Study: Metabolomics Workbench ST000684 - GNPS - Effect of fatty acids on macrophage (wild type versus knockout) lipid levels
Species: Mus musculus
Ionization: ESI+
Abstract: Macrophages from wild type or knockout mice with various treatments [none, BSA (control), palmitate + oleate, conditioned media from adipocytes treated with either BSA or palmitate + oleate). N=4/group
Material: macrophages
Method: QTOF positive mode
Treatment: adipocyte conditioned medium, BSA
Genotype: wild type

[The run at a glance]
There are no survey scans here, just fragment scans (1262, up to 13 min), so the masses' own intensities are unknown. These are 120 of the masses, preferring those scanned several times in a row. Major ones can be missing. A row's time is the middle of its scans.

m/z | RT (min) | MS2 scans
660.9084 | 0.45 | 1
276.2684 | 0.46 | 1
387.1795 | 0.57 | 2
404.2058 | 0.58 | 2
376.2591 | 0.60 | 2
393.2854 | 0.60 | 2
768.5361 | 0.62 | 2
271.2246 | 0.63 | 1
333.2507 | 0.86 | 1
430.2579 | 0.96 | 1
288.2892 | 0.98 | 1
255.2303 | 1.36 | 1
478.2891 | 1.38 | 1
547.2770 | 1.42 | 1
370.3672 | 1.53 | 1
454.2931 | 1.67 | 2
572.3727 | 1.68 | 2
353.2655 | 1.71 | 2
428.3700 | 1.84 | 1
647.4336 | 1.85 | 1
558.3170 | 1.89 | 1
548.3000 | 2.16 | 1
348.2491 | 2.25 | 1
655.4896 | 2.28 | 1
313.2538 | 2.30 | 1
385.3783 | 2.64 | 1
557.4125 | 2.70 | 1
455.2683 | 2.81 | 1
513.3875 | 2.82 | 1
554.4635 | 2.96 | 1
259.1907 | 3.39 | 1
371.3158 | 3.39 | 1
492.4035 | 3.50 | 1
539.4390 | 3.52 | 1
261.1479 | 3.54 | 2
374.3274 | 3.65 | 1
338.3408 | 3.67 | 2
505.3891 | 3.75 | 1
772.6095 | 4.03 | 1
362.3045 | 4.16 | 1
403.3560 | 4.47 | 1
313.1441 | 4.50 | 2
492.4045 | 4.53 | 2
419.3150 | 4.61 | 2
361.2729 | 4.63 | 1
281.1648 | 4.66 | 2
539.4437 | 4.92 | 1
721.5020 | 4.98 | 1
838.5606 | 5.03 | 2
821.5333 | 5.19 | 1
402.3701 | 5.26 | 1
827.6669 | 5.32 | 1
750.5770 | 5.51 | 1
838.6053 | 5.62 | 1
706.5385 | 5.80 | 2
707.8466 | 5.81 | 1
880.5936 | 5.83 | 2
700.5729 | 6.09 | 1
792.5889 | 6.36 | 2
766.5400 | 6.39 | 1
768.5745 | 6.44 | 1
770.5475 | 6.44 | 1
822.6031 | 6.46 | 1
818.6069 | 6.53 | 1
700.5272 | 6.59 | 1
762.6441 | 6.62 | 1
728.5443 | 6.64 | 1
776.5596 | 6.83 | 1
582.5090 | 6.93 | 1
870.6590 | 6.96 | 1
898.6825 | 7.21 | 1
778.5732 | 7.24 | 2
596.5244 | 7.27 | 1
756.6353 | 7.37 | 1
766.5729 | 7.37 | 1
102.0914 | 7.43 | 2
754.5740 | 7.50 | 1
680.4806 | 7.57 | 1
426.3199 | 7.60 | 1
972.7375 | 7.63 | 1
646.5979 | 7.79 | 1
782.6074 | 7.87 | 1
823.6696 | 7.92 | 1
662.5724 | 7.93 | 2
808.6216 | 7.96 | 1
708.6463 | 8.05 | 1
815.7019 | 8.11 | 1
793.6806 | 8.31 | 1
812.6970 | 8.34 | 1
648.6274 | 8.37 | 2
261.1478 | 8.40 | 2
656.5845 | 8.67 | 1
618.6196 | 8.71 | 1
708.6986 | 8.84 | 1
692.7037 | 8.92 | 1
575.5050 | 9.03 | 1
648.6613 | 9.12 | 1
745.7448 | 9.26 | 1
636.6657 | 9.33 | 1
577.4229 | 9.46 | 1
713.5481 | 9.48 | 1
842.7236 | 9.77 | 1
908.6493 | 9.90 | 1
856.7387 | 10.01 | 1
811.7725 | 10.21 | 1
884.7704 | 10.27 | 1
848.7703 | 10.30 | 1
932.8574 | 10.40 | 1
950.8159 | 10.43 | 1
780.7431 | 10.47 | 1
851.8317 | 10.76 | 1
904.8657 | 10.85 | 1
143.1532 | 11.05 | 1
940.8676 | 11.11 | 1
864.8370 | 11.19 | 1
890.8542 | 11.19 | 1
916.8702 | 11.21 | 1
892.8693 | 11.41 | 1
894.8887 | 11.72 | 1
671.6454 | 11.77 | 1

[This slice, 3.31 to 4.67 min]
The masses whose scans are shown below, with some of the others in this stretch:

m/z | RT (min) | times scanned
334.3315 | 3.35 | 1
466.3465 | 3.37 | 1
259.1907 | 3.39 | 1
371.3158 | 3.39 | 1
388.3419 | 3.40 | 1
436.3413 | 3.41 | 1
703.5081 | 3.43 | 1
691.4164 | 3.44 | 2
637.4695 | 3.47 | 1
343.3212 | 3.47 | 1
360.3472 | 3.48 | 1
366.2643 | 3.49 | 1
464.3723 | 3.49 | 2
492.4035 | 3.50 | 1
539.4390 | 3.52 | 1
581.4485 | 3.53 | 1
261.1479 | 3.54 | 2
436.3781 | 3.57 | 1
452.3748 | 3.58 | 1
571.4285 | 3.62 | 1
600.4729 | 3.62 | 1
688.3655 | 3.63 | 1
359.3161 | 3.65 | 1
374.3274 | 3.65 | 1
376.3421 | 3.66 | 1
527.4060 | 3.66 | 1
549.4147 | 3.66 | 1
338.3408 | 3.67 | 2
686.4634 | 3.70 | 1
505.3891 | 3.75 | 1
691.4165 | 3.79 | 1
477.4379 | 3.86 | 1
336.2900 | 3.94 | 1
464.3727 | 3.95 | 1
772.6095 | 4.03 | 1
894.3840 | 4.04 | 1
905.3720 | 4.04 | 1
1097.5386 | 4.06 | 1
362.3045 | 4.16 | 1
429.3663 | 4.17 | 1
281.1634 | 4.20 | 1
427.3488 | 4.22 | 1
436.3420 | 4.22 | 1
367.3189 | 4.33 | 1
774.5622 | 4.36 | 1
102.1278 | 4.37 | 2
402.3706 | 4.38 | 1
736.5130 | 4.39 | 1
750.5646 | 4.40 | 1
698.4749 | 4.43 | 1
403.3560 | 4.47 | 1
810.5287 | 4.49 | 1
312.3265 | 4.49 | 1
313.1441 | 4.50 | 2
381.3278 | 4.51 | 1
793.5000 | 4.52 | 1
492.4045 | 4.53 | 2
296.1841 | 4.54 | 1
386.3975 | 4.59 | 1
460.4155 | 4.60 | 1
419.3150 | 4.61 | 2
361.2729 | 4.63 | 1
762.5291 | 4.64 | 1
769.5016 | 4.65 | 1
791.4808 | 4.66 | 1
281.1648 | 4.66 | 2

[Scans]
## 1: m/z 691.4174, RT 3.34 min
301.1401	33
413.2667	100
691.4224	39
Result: Tentative composition C40H60NaO8+.
Fragment ions:
- 301.1401 = C16H22NaO4+
- 691.4224 = C40H60NaO8+ precursor

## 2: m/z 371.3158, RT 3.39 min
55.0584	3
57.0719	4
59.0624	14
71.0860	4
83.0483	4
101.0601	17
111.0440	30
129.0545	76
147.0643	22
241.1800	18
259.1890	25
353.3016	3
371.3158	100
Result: Composition C22H43O4+; not identified further. Class: Fatty Acyls.
Fragment ions:
- 71.0860 = C5H11+
- 83.0483 = C5H7O+
- 101.0601 = C5H9O2+
- 111.0440 = C6H7O2+
- 129.0545 = C6H9O3+
- 147.0643 = C6H11O4+
- 241.1800 = C14H25O3+ loss of C8H18O
- 259.1890 = C14H27O4+ loss of C8H16
- 371.3158 = C22H43O4+ precursor

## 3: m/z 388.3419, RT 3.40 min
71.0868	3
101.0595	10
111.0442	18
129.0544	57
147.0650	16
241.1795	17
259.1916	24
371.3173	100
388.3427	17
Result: Composition C22H46NO4+; not identified further.
Fragment ions:
- 101.0595 = C5H9O2+
- 111.0442 = C6H7O2+
- 129.0544 = C6H9O3+
- 147.0650 = C6H11O4+
- 259.1916 = C14H27O4+ loss of C8H19N
- 371.3173 = C22H43O4+ loss of NH3
- 388.3427 = C22H46NO4+ precursor

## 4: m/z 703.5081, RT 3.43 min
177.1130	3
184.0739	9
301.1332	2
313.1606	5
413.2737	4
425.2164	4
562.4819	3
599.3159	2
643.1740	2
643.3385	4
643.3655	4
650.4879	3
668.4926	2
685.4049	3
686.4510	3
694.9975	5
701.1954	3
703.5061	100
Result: No confident formula. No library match.

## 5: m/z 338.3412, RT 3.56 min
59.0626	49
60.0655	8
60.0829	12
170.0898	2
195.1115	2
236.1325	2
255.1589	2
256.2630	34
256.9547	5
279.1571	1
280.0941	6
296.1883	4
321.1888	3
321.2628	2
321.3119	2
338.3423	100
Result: Composition C22H44NO+; not identified further. A better scan would help confirm this.

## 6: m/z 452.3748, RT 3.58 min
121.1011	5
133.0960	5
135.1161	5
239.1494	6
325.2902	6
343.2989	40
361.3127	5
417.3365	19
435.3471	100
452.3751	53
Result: [M+NH4]+ of MG 24:4, C27H46O4.
Fragment ions:
- 121.1011 = C9H13+
- 135.1161 = C10H15+
- 325.2902 = C24H37+
- 343.2989 = C24H39O+
- 417.3365 = C27H45O3+ loss of H2O + NH3
- 435.3471 = C27H47O4+ loss of NH3
- 452.3751 = C27H50NO4+ precursor

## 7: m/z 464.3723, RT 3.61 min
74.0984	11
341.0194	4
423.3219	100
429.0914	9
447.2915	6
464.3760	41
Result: Likely siloxane background ion. A better scan would help confirm this.

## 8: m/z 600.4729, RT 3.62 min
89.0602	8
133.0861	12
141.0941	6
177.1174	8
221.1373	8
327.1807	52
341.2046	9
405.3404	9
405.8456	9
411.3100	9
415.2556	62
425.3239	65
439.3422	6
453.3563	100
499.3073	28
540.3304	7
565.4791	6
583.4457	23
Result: Neutral losses: NH3 to 583.4457. Fragments with one fitting formula: 133.0861 C6H13O3+, 89.0602 C4H9O2+. No confident formula. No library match.

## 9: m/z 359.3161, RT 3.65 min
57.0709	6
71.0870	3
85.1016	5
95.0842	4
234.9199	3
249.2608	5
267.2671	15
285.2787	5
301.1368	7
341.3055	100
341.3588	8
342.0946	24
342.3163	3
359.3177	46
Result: A weak lead: MG 18:0, C21H42O4, [M+H]+. A better scan would help confirm this.
Fragment ions:
- 85.1016 = C6H13+
- 267.2671 = C18H35O+ loss of C3H8O3
- 285.2787 = C18H37O2+ loss of C3H6O2
- 341.3055 = C21H41O3+ loss of H2O
- 359.3177 = C21H43O4+ precursor

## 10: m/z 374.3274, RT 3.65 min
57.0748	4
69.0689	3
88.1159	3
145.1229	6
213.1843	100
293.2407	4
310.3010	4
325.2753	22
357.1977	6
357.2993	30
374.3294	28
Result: Tentative composition C21H44NO4+. A better scan would help confirm this.
Fragment ions:
- 145.1229 = C8H17O2+
- 213.1843 = C13H25O2+ loss of C8H19NO2
- 325.2753 = C20H37O3+
- 357.2993 = C21H41O4+ loss of NH3
- 374.3294 = C21H44NO4+ precursor

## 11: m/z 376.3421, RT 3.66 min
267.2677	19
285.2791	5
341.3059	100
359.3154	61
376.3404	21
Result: Appears at about the same time as scan 9, and together they fit one molecule, C21H42O4, as [M+H]+ there and [M+NH4]+ here. So this ion is probably C21H46NO4+.
Fragment ions:
- 267.2677 = C18H35O+
- 285.2791 = C18H37O2+ loss of C3H9NO2
- 341.3059 = C21H41O3+ loss of H2O + NH3
- 359.3154 = C21H43O4+ loss of NH3
- 376.3404 = C21H46NO4+ precursor

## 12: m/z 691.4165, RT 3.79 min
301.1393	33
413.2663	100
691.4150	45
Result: Tentative composition C40H60NaO8+.
Fragment ions:
- 301.1393 = C16H22NaO4+
- 691.4150 = C40H60NaO8+ precursor

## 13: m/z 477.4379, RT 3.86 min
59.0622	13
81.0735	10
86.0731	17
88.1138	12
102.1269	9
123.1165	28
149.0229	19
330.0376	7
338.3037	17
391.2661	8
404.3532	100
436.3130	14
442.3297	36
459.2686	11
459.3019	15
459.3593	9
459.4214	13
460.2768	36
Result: Fragments with one fitting formula: 123.1165 C9H15+, 102.1269 C6H16N+. No confident formula. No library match.

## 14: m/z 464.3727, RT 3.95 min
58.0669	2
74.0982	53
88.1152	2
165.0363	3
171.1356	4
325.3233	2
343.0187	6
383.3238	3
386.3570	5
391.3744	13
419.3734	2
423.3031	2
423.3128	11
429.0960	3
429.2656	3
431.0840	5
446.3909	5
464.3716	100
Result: Tentative composition C28H50NO4+. A better scan would help confirm this.

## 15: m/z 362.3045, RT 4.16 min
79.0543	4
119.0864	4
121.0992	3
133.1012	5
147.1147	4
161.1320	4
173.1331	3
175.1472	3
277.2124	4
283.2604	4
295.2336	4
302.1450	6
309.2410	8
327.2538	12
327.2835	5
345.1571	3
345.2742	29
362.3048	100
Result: Tentative composition C23H40NO2+. A better scan would help confirm this.

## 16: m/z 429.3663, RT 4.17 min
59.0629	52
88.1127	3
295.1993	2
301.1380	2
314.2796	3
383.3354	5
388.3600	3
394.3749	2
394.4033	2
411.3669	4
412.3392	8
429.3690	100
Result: Neutral losses: NH3 to 412.3392. Fragments with one fitting formula: 88.1127 C5H14N+. No confident formula. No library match.

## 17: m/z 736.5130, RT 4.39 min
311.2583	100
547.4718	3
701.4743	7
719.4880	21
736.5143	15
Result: Likely formula C38H71O10P ([M+NH4]+, ion C38H75NO10P+). Class: Glycerophospholipids.
Fragment ions:
- 311.2583 = C19H35O3+
- 701.4743 = C38H70O9P+ loss of H2O + NH3
- 719.4880 = C38H72O10P+ loss of NH3
- 736.5143 = C38H75NO10P+ precursor

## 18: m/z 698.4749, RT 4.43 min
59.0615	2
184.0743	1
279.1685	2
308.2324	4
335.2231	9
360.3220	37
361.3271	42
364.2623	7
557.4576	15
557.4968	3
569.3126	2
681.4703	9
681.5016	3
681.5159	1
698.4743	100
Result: phosphatidylethanolamine; PE 33:4; C38H68NO8P; [M+H]+.
Fragment ions:
- 335.2231 = C20H31O4+
- 557.4576 = C36H61O4+ loss of C2H8NO4P
- 681.4703 = C38H68NO7P+•
- 698.4743 = C38H69NO8P+ precursor

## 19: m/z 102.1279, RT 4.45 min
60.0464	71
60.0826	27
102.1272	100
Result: Tentative composition C6H16N+.

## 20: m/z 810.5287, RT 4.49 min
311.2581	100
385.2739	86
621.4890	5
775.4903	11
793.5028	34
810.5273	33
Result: Likely formula C44H73O10P ([M+NH4]+, ion C44H77NO10P+). Class: Glycerophospholipids.
Fragment ions:
- 311.2581 = C19H35O3+
- 385.2739 = C25H37O3+
- 621.4890 = C41H65O4+
- 775.4903 = C44H72O9P+ loss of H2O + NH3
- 793.5028 = C44H74O10P+ loss of NH3
- 810.5273 = C44H77NO10P+ precursor

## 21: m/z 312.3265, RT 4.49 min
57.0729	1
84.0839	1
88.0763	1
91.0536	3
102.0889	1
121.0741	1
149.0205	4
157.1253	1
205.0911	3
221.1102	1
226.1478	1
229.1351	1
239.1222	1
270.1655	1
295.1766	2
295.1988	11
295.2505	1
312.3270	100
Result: Fragments with one fitting formula: 91.0536 C7H7+, 88.0763 C4H10NO+. No confident formula. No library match.

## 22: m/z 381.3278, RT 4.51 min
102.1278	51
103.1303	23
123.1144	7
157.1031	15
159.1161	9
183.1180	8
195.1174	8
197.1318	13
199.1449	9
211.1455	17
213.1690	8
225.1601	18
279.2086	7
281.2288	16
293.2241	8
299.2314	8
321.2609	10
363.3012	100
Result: Fragments with one fitting formula: 159.1161 C12H15+, 102.1278 C6H16N+. No confident formula. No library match.

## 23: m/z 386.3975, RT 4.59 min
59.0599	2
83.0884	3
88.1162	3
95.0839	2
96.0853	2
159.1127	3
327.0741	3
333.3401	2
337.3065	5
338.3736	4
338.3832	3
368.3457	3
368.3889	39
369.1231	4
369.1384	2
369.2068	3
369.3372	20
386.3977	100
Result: Tentative composition C24H52NO2+. A better scan would help confirm this.
Fragment ions:
- 368.3889 = C24H50NO+ loss of H2O
- 386.3977 = C24H52NO2+ precursor

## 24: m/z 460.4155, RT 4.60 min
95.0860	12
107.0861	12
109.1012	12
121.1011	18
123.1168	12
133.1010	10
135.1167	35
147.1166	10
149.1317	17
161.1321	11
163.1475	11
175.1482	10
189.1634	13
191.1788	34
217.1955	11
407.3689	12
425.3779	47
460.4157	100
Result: Likely formula C30H50O2 ([M+NH4]+, ion C30H54NO2+). Class: Prenol lipids.
Chance of each structure for C30H50O2 [M+NH4]+:
- diepoxysqualene, CC(=CCCC=C(C)CCC=C(C)CCC1OC1(C)C)CCC=C(C)CCC1OC1(C)C: 0.21
- CC(=CCCC=C(C)CCC1OC1(C)C)CCC=C(C)CCC=C(C)CCC1OC1(C)C: 0.04
- Lup-20(29)-ene-2alpha,3beta-diol, C=C(C)C1CCC2(C)CCC3(C)C(CCC4C5(C)CC(O)C(O)C(C)(C)C5CCC43C)C12: 0.03
- other: 0.72
Fragment ions:
- 95.0860 = C7H11+
- 107.0861 = C8H11+
- 109.1012 = C8H13+
- 121.1011 = C9H13+
- 123.1168 = C9H15+
- 133.1010 = C10H13+
- 135.1167 = C10H15+
- 147.1166 = C11H15+
- 149.1317 = C11H17+
- 161.1321 = C12H17+
- 163.1475 = C12H19+
- 175.1482 = C13H19+
- 189.1634 = C14H21+
- 191.1788 = C14H23+
- 217.1955 = C16H25+
- 407.3689 = C30H47+ loss of 2 H2O + NH3
- 425.3779 = C30H49O+ loss of H2O + NH3
- 460.4157 = C30H54NO2+ precursor

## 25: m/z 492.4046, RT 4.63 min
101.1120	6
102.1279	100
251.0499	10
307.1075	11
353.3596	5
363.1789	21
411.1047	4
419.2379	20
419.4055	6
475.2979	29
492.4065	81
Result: Fragments with one fitting formula: 102.1279 C6H16N+. Candidate ion formulas, none certain: C30H54NO4+ 0.25. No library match.

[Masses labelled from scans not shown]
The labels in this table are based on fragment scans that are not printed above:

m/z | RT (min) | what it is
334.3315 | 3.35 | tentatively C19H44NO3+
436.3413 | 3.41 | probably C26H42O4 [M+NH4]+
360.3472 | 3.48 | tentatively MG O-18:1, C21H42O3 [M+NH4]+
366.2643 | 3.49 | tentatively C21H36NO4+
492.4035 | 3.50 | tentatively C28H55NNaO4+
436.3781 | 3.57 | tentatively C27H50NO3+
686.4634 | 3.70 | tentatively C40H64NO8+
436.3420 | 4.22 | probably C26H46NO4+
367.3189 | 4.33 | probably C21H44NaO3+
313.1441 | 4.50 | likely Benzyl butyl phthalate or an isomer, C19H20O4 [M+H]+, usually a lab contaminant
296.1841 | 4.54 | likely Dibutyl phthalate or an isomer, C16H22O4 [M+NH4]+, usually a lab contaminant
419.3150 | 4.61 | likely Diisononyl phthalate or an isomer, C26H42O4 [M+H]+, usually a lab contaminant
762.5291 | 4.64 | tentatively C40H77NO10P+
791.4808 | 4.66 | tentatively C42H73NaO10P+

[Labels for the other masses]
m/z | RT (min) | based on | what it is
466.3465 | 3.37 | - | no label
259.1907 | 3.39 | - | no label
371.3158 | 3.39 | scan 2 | C22H43O4+
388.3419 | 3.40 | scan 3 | C22H46NO4+
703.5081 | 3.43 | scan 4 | no label
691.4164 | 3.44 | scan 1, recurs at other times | tentatively C40H60NaO8+ (perhaps background, or a peak's tail)
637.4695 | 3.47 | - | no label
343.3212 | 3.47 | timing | probably [M+H]+ of the molecule that gives 360.3472 (tentatively MG O-18:1)
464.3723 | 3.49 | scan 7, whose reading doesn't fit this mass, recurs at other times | no label (perhaps background, or a peak's tail)
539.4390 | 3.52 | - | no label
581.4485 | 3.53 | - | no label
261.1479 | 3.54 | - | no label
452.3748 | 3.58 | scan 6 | MG 24:4, C27H46O4 [M+NH4]+
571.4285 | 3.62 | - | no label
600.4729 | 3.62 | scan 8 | no label
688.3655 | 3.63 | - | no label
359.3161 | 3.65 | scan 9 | tentatively MG 18:0, C21H42O4 [M+H]+
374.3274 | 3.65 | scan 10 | tentatively C21H44NO4+
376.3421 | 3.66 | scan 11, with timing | probably [M+NH4]+ of the molecule that gives 359.3161 (tentatively MG 18:0)
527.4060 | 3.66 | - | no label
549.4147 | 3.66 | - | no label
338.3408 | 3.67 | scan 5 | probably C22H44NO+
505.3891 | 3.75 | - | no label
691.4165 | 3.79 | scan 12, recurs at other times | tentatively C40H60NaO8+ (perhaps background, or a peak's tail)
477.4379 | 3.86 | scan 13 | no label
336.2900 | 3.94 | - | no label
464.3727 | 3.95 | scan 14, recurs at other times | tentatively C28H50NO4+ (perhaps background, or a peak's tail)
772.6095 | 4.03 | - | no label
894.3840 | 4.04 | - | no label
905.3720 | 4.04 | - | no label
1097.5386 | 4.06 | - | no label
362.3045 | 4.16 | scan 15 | tentatively C23H40NO2+
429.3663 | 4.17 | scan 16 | no label
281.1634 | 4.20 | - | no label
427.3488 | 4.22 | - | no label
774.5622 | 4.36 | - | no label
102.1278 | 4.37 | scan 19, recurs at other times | tentatively C6H16N+ (perhaps background, or a peak's tail)
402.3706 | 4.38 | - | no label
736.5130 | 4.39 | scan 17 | probably C38H71O10P [M+NH4]+
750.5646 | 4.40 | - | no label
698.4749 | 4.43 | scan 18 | PE 33:4, C38H68NO8P [M+H]+
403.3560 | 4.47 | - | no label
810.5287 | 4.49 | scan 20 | probably C44H73O10P [M+NH4]+
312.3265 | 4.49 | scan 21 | no label
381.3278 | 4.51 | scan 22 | no label
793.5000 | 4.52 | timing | probably [M+H]+ of the molecule that gives 810.5287 (C44H73O10P)
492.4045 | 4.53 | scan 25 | no label
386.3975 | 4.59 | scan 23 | tentatively C24H52NO2+
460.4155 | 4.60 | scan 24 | probably C30H50O2 [M+NH4]+
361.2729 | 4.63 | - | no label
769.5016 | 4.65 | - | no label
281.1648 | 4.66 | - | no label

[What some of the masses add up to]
- At 3.48 min, 2 masses probably come from one molecule, tentatively MG O-18:1 (C21H42O3): 360.3472 [M+NH4]+ and 343.3212 [M+H]+.
- At 3.65 min, 2 masses probably come from one molecule, tentatively MG 18:0 (C21H42O4): 359.3161 [M+H]+ and 376.3421 [M+NH4]+.
- At 4.49 min, 2 masses probably come from one molecule, C44H73O10P: 810.5287 [M+NH4]+ and 793.5000 [M+H]+.